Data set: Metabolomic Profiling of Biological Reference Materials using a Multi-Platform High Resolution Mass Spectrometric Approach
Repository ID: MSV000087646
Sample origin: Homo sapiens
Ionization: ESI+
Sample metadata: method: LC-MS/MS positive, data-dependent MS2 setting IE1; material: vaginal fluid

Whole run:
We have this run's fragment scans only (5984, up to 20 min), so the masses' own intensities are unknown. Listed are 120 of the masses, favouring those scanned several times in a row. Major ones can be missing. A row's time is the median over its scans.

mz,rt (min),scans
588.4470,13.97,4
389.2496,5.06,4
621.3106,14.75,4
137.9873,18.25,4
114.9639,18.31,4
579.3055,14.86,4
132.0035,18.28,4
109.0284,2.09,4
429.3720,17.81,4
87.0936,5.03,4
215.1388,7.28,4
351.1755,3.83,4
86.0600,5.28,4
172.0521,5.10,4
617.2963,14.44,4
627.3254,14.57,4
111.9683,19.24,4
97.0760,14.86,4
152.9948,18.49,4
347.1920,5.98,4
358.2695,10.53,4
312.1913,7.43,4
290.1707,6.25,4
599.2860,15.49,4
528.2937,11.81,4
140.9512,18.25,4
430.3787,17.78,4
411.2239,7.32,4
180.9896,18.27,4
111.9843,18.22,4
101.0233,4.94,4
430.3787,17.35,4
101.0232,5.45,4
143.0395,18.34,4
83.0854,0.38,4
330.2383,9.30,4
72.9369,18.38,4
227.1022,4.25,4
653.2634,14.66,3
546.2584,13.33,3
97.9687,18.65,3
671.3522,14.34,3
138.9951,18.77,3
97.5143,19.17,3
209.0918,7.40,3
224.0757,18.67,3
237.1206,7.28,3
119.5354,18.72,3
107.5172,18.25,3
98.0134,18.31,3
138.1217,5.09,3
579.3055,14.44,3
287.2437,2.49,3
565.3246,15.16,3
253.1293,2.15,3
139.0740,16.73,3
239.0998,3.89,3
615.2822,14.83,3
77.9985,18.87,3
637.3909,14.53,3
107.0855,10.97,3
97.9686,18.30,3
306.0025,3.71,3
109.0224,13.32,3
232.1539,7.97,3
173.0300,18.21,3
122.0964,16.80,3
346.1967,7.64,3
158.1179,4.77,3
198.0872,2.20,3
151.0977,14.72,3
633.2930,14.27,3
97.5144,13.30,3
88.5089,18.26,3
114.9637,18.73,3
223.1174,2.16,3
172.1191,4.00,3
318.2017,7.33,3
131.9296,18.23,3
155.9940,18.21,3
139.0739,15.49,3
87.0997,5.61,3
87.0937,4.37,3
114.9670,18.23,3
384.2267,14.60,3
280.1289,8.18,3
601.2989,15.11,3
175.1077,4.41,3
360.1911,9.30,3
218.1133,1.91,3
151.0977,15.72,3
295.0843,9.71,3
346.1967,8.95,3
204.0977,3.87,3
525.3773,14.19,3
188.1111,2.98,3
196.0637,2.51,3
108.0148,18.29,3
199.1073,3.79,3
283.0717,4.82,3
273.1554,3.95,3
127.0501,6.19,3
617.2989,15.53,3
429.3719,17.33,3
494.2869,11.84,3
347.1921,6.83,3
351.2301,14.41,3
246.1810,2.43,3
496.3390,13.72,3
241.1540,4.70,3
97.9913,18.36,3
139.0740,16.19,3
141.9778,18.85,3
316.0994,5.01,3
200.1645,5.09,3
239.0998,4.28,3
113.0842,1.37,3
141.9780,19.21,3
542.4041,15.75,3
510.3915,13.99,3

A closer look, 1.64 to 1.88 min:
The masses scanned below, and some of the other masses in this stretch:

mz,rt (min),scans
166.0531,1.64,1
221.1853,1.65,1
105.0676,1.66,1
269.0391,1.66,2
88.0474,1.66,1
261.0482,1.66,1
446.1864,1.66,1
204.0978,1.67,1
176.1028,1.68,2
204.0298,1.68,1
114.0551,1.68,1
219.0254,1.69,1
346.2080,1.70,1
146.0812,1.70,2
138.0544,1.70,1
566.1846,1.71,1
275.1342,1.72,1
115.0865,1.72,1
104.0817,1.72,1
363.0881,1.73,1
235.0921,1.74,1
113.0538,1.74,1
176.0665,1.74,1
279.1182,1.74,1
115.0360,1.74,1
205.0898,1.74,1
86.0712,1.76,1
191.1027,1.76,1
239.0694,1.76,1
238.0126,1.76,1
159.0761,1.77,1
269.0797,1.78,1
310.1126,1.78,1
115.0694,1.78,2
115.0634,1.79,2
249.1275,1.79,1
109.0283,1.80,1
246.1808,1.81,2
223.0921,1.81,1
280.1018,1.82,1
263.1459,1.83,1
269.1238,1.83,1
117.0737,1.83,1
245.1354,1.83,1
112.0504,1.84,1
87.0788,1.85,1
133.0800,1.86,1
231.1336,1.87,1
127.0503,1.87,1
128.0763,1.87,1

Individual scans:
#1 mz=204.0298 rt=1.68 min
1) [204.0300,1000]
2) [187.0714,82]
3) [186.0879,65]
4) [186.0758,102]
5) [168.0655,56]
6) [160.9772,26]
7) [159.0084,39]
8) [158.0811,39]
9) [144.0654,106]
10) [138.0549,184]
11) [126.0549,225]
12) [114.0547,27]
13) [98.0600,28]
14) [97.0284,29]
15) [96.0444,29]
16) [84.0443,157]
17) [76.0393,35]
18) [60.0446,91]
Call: Composition C5H11NNaO4S+; not identified further. Another ion of the same compound would help confirm this.

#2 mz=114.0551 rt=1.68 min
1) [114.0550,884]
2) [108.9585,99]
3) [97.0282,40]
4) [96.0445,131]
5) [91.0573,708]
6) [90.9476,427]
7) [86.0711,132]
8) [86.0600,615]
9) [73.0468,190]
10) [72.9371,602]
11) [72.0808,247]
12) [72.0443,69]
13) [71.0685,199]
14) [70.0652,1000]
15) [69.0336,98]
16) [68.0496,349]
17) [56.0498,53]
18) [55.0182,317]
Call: Likely formula C5H7NO2 ([M+H]+, ion C5H8NO2+).

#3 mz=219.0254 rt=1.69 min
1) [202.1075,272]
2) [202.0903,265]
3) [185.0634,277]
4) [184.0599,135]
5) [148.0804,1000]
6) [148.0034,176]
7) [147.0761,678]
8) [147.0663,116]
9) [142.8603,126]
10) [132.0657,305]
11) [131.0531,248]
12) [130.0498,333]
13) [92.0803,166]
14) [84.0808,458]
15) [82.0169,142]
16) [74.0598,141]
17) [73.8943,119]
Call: Not annotated.

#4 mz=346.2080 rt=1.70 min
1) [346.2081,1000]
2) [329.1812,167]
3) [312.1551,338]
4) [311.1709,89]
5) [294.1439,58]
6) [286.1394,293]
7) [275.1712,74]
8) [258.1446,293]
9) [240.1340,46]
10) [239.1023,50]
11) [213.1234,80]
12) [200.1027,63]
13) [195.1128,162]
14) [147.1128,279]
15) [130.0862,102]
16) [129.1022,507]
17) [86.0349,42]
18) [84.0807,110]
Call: Likely formula C14H27N5O5 ([M+H]+, ion C14H28N5O5+). Class: Polypeptides.
Fragment ions: 84.0807 C5H10N+ | 129.1022 C6H13N2O+ | 130.0862 C6H12NO2+ | 147.1128 C6H15N2O2+ | 195.1128 C10H15N2O2+ | 200.1027 C8H14N3O3+ | 213.1234 C10H17N2O3+ | 239.1023 C11H15N2O4+ | 240.1340 C11H18N3O3+ | 258.1446 C11H20N3O4+ (loss of C3H8N2O) | 275.1712 C11H23N4O4+ (loss of C3H5NO) | 286.1394 C12H20N3O5+ (loss of C2H8N2) | 311.1709 C14H23N4O4+ (loss of H2O + NH3) | 329.1812 C14H25N4O5+ (loss of NH3) | 346.2081 precursor
Structure candidates for C14H27N5O5 [M+H]+, most likely first: 0.09 CC(N)C(=O)NC(CCC(=O)NC(CCCCN)C(=O)O)C(N)=O (in silico) | 0.06 alanylglutaminyllysine, CC(N)C(=O)NC(CCC(N)=O)C(=O)NC(CCCCN)C(=O)O | 0.85 not listed

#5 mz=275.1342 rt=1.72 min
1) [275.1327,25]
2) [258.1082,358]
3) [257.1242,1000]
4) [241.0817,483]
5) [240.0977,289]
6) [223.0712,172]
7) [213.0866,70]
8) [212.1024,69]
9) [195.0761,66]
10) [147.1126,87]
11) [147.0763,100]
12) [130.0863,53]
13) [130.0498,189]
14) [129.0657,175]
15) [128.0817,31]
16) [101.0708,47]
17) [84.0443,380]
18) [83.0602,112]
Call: [M+H]+ of C10H18N4O5; a weak lead is H-Gln-Gln-OH, NC(=O)CCC(N)C(=O)NC(CCC(N)=O)C(=O)O or something close to it. Class: Carboxylic acids and derivatives.
Fragment ions: 83.0602 C4H7N2+ | 84.0443 C4H6NO+ | 101.0708 C4H9N2O+ | 129.0657 C5H9N2O2+ | 130.0498 C5H8NO3+ | 130.0863 C6H12NO2+ | 147.0763 C5H11N2O3+ | 147.1126 C6H15N2O2+ | 195.0761 C9H11N2O3+ | 212.1024 C9H14N3O3+ (loss of CH5NO2) | 213.0866 C9H13N2O4+ (loss of CH6N2O) | 240.0977 C10H14N3O4+ (loss of H2O + NH3) | 257.1242 C10H17N4O4+ (loss of H2O) | 258.1082 C10H16N3O5+ (loss of NH3) | 275.1327 precursor
Structure candidates for C10H18N4O5 [M+H]+, most likely first: 0.42 H-Gln-Gln-OH, NC(=O)CCC(N)C(=O)NC(CCC(N)=O)C(=O)O | 0.58 not listed

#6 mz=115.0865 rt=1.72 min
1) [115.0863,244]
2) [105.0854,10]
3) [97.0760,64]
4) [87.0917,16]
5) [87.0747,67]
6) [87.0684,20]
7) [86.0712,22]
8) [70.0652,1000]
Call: Likely formula C5H10N2O ([M+H]+, ion C5H11N2O+). Class: Carboxylic acids and derivatives.
Fragment ions: 70.0652 C4H8N+ (loss of CH3NO) | 97.0760 C5H9N2+ (loss of H2O) | 115.0863 precursor
Structure candidates, most likely first: 0.37 3-aminopiperidin-2-one, NC1CCCNC1=O as [M+H]+ | 0.06 prolinamide, NC(=O)C1CCCN1 as [M+H]+ | 0.05 Ornithine, NCCCC(N)C(=O)O as [M+H-H2O]+ | 0.52 not listed

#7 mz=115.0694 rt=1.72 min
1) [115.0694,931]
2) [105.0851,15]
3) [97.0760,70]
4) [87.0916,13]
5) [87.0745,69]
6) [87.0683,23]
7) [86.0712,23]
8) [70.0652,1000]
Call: Best ion formula, uncertain: C4H8N3O+. What was isolated is the M+1 isotope of that ion.

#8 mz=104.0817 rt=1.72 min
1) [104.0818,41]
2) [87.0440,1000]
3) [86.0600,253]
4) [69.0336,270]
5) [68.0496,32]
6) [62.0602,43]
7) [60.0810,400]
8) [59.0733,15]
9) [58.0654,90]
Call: Composition C3H10N3O+; not identified further. This scan alone may not settle the call.

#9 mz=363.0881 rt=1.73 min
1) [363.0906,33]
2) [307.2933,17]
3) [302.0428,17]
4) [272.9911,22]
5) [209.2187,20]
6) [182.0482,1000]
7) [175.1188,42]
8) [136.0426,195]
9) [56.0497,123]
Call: Best ion formula, uncertain: C10H23N2O8S2+.
Fragment ions: 56.0497 C3H6N+ | 136.0426 C4H10NO2S+ | 182.0482 C5H12NO4S+ | 363.0906 precursor

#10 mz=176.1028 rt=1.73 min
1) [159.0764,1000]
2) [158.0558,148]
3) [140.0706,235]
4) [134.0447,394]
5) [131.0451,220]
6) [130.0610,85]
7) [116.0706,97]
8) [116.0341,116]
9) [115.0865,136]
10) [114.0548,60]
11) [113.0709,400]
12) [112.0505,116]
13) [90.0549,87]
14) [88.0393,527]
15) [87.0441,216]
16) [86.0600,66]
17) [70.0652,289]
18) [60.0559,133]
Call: Likely Citrulline, NC(=O)NCCCC(N)C(=O)O (C6H13N3O3, [M+H]+). Class: Carboxylic acids and derivatives. This scan alone may not settle the call.
Fragment ions: 70.0652 C4H8N+ | 86.0600 C4H8NO+ (loss of C2H6N2O2) | 87.0441 C4H7O2+ (loss of C2H7N3O) | 88.0393 C3H6NO2+ (loss of C3H8N2O) | 90.0549 C3H8NO2+ (loss of C3H6N2O) | 112.0505 C4H6N3O+ | 113.0709 C5H9N2O+ (loss of CH5NO2) | 114.0548 C5H8NO2+ (loss of CH6N2O) | 115.0865 C5H11N2O+ (loss of CH3NO2) | 116.0341 C4H6NO3+ (loss of C2H8N2) | 116.0706 C5H10NO2+ (*CCCC(N)C(=O)O) | 130.0610 C4H8N3O2+ (loss of C2H6O) | 131.0451 C4H7N2O3+ (loss of C2H7N) | 159.0764 C6H11N2O3+ (loss of NH3)
Structure candidates for C6H13N3O3 [M+H]+, most likely first: 0.83 Citrulline, NC(=O)NCCCC(N)C(=O)O | 0.17 not listed

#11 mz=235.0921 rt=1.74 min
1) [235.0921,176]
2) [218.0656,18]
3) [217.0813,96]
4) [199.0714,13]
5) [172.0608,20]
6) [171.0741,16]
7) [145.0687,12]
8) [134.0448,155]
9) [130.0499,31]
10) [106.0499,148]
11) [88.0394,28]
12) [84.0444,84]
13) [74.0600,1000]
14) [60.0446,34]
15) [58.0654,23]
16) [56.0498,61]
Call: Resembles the [M+H]+ spectrum of gamma-Glu-Thr-Gly (CC(O)C(NC(=O)CCC(N)C(=O)O)C(=O)NCC(=O)O, m/z 306.1296); the precursor differs by -C3H5NO. That gives C8H14N2O6 ([M+H]+). The link is tentative.
Fragment ions: 56.0498 C3H6N+ | 58.0654 C3H8N+ | 74.0600 C3H8NO+ | 84.0444 C4H6NO+ | 88.0394 C3H6NO2+ | 106.0499 C3H8NO3+ | 130.0499 C5H8NO3+ | 172.0608 C7H10NO4+ (loss of CH5NO2) | 217.0813 C8H13N2O5+ (loss of H2O) | 218.0656 C8H12NO6+ (loss of NH3) | 235.0921 precursor

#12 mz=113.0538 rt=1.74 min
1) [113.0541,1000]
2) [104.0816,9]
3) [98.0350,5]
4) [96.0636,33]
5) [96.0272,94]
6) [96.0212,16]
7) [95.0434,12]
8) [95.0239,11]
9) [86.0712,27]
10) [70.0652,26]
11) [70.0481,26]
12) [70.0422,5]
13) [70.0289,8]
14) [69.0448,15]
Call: Precursor loses NH3 to 96.0272, H2O to 95.0434, HNCO to 70.0481.

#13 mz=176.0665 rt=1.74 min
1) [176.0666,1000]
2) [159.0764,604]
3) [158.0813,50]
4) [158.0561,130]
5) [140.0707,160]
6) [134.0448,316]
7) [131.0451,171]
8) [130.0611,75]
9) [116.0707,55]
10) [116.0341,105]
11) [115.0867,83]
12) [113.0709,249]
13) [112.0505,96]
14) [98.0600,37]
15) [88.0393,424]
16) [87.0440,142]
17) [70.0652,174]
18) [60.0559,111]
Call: [M+H]+ of C5H9N3O4; best candidate, uncertain: Guanidinosuccinate, N=C(N)NC(CC(=O)O)C(=O)O. Class: Carboxylic acids and derivatives.
Fragment ions: 70.0652 C4H8N+ | 87.0440 C4H7O2+ (loss of CH3N3O2) | 88.0393 C3H6NO2+ (loss of C2H4N2O2) | 112.0505 C4H6N3O+ (loss of CH2O2 + H2O) | 116.0341 C4H6NO3+ (loss of CH4N2O) | 130.0611 C4H8N3O2+ (loss of CH2O2) | 131.0451 C4H7N2O3+ (loss of CH3NO) | 134.0448 C4H8NO4+ (loss of CH2N2) | 158.0561 C5H8N3O3+ (loss of H2O) | 176.0666 precursor
Structure candidates for C5H9N3O4 [M+H]+, most likely first: 0.67 Guanidinosuccinate, N=C(N)NC(CC(=O)O)C(=O)O | 0.33 not listed

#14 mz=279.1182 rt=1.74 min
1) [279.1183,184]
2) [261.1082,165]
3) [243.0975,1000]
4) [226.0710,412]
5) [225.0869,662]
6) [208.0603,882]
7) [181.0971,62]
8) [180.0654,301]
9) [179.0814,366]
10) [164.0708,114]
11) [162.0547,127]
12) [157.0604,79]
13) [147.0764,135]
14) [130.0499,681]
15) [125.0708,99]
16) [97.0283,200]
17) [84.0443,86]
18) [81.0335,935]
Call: Likely formula C10H18N2O7 ([M+H]+, ion C10H19N2O7+).
Fragment ions: 81.0335 C5H5O+ | 84.0443 C4H6NO+ | 97.0283 C5H5O2+ | 125.0708 C6H9N2O+ | 130.0499 C5H8NO3+ | 147.0764 C5H11N2O3+ | 157.0604 C6H9N2O3+ | 162.0547 C9H8NO2+ | 164.0708 C9H10NO2+ | 179.0814 C9H11N2O2+ | 180.0654 C9H10NO3+ | 181.0971 C9H13N2O2+ | 208.0603 C10H10NO4+ | 225.0869 C10H13N2O4+ (loss of 3 H2O) | 226.0710 C10H12NO5+ (loss of 2 H2O + NH3) | 243.0975 C10H15N2O5+ (loss of 2 H2O) | 261.1082 C10H17N2O6+ (loss of H2O) | 279.1183 precursor

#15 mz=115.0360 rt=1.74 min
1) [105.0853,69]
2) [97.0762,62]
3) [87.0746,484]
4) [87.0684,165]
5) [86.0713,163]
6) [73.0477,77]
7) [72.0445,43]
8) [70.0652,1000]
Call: No confident match or formula.

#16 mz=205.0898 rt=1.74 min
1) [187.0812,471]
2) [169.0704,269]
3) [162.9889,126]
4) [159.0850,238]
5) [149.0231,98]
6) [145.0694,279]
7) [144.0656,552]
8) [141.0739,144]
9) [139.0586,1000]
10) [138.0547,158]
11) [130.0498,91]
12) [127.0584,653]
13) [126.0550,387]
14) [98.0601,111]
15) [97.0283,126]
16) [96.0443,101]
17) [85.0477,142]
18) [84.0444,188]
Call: Composition C8H14NO5+; not identified further. What was isolated is the M+1 isotope of that ion.

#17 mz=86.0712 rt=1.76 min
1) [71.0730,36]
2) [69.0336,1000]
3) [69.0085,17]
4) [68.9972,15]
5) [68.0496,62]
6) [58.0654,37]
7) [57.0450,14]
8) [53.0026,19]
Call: Best ion formula, uncertain: C3H8N3+. This scan alone may not settle the call.

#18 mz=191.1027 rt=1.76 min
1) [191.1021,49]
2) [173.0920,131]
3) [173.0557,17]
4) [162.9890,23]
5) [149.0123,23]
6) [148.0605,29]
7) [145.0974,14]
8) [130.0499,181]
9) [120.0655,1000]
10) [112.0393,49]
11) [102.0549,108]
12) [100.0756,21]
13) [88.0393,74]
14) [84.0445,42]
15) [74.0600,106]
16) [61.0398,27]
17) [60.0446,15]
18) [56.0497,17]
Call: [M+H]+ of C7H14N2O4; a weak lead is alanyl-threonine, CC(N)C(=O)NC(C(=O)O)C(C)O or something close to it.
Fragment ions: 74.0600 C3H8NO+ | 84.0445 C4H6NO+ | 88.0393 C3H6NO2+ | 102.0549 C4H8NO2+ (loss of C3H7NO2) | 112.0393 C5H6NO2+ | 120.0655 C4H10NO3+ (loss of C3H5NO) | 130.0499 C5H8NO3+ (loss of C2H7NO) | 173.0920 C7H13N2O3+ (loss of H2O) | 191.1021 precursor

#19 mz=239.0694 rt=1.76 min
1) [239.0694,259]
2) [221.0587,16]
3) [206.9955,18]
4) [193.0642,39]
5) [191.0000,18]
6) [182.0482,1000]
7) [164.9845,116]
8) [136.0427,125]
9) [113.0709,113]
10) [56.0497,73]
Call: Likely formula C7H14N2O5S ([M+H]+, ion C7H15N2O5S+). Class: Carboxylic acids and derivatives.
Fragment ions: 56.0497 C3H6N+ | 113.0709 C5H9N2O+ | 136.0427 C4H10NO2S+ | 164.9845 C4H5O5S+ (loss of C3H10N2) | 182.0482 C5H12NO4S+ (loss of C2H3NO) | 239.0694 precursor
Structure candidates for C7H14N2O5S [M+H]+, most likely first: 0.25 2-[(2-aminoacetyl)amino]-4-methylsulfonylbutanoic acid, CS(=O)(=O)CCC(NC(=O)CN)C(=O)O (in silico) | 0.75 not listed

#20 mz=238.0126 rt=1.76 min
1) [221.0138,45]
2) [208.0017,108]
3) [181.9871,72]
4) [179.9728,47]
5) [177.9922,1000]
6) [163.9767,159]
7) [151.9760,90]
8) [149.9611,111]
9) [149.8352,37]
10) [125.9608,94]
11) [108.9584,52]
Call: Reads as inorganic or metal-containing ion.

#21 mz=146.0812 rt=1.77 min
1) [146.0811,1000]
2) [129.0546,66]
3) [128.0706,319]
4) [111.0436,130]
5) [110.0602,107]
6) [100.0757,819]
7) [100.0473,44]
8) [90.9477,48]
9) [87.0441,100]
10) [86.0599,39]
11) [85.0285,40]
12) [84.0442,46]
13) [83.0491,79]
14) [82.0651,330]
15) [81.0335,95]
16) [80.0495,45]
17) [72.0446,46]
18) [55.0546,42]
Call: Level 3: related to the [M+H]+ ion of 2-Amino-4-ethoxy-3-hydroxybutanoic acid, CCOCC(O)C(N)C(=O)O, with -H2O (-18.0106 Da). That gives C6H12NO3+. Treat the relationship as a lead only.
Fragment ions: 72.0446 C3H6NO+ (loss of C3H6O2) | 80.0495 C5H6N+ | 81.0335 C5H5O+ | 82.0651 C5H8N+ (loss of CH2O2 + H2O) | 83.0491 C5H7O+ (loss of CH5NO2) | 84.0442 C4H6NO+ (loss of C2H6O2) | 100.0757 C5H10NO+ (loss of CH2O2) | 110.0602 C6H8NO+ (loss of 2 H2O) | 111.0436 C6H7O2+ (loss of H2O + NH3) | 128.0706 C6H10NO2+ (loss of H2O) | 129.0546 C6H9O3+ (loss of NH3) | 146.0811 precursor

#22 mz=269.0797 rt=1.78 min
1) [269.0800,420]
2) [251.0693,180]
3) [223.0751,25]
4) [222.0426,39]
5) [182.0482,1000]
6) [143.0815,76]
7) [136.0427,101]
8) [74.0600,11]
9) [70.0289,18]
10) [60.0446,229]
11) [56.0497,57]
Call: Likely formula C8H16N2O6S ([M+H]+, ion C8H17N2O6S+). Class: Carboxylic acids and derivatives.
Fragment ions: 56.0497 C3H6N+ | 60.0446 C2H6NO+ | 136.0427 C4H10NO2S+ | 143.0815 C6H11N2O2+ | 182.0482 C5H12NO4S+ (loss of C3H5NO2) | 251.0693 C8H15N2O5S+ (loss of H2O) | 269.0800 precursor
Structure candidates for C8H16N2O6S [M+H]+, most likely first: 0.21 CS(=O)(=O)CCC(NC(=O)C(N)CO)C(=O)O (in silico) | 0.79 not listed

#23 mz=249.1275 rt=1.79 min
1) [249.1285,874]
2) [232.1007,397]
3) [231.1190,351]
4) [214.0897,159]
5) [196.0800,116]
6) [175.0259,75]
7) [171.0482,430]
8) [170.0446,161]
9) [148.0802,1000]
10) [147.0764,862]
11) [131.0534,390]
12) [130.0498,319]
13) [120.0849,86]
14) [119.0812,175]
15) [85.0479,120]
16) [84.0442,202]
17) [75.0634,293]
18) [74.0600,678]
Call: Precursor loses NH3 to 232.1007, H2O + NH3 to 214.0897. Small ions: 147.0764 C5H11N2O3+, 130.0498 C5H8NO3+, 119.0812 C4H11N2O2+, 84.0442 C4H6NO+, 74.0600 C3H8NO+. Possible markers: 84.0442 (glutamate or glutamine fragment).

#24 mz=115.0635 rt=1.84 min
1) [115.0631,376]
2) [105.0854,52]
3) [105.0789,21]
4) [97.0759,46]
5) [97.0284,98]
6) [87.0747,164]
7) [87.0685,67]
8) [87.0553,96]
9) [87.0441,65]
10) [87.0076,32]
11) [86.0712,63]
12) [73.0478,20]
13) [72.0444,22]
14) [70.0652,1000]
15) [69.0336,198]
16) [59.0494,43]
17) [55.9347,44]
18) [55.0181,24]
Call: Small ions: 87.0441 C4H7O2+, 70.0652 C4H8N+, 69.0336 C4H5O+. Possible markers: 70.0652 (proline immonium).

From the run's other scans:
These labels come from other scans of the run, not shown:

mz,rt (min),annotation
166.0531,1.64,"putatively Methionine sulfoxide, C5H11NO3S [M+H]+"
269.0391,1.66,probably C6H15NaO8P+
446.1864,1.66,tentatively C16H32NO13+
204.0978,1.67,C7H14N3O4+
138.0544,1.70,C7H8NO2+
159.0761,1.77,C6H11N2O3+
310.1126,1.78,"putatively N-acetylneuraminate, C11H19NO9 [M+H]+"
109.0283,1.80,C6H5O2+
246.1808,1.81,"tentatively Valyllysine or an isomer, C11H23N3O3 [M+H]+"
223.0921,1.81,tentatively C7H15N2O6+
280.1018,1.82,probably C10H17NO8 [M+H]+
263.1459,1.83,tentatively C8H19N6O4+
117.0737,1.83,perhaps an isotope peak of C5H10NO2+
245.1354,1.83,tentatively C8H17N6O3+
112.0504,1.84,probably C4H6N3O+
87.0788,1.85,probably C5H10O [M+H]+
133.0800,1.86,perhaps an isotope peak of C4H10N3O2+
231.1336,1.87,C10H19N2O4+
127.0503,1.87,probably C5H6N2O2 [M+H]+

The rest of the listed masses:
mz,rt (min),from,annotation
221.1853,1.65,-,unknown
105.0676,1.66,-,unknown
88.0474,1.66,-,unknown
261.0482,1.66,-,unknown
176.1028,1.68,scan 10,"likely Citrulline, C6H13N3O3 [M+H]+"
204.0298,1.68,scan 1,probably C5H11NNaO4S+
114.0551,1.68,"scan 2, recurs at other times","probably C5H7NO2 [M+H]+ (perhaps background, or a peak's tail)"
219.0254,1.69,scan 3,unknown
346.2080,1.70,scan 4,probably C14H27N5O5 [M+H]+
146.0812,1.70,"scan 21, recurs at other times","C6H12NO3+ (perhaps background, or a peak's tail)"
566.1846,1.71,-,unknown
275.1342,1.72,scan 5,"tentatively H-Gln-Gln-OH or an isomer, C10H18N4O5 [M+H]+"
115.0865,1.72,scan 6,probably C5H10N2O [M+H]+
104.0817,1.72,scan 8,probably C3H10N3O+
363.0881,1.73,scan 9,tentatively C10H23N2O8S2+
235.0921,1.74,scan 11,probably C8H14N2O6 [M+H]+
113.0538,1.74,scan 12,unknown
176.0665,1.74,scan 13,"tentatively Guanidinosuccinate, C5H9N3O4 [M+H]+"
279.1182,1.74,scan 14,probably C10H18N2O7 [M+H]+
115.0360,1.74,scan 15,unknown
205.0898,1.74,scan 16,perhaps an isotope peak of C8H14NO5+
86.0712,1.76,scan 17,tentatively C3H8N3+
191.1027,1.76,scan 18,"tentatively alanyl-threonine or an isomer, C7H14N2O4 [M+H]+"
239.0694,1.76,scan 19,probably C7H14N2O5S [M+H]+
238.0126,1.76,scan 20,probably an inorganic or metal-containing ion
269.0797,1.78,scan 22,probably C8H16N2O6S [M+H]+
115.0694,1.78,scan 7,perhaps an isotope peak of C4H8N3O+
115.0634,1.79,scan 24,unknown
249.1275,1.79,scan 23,unknown
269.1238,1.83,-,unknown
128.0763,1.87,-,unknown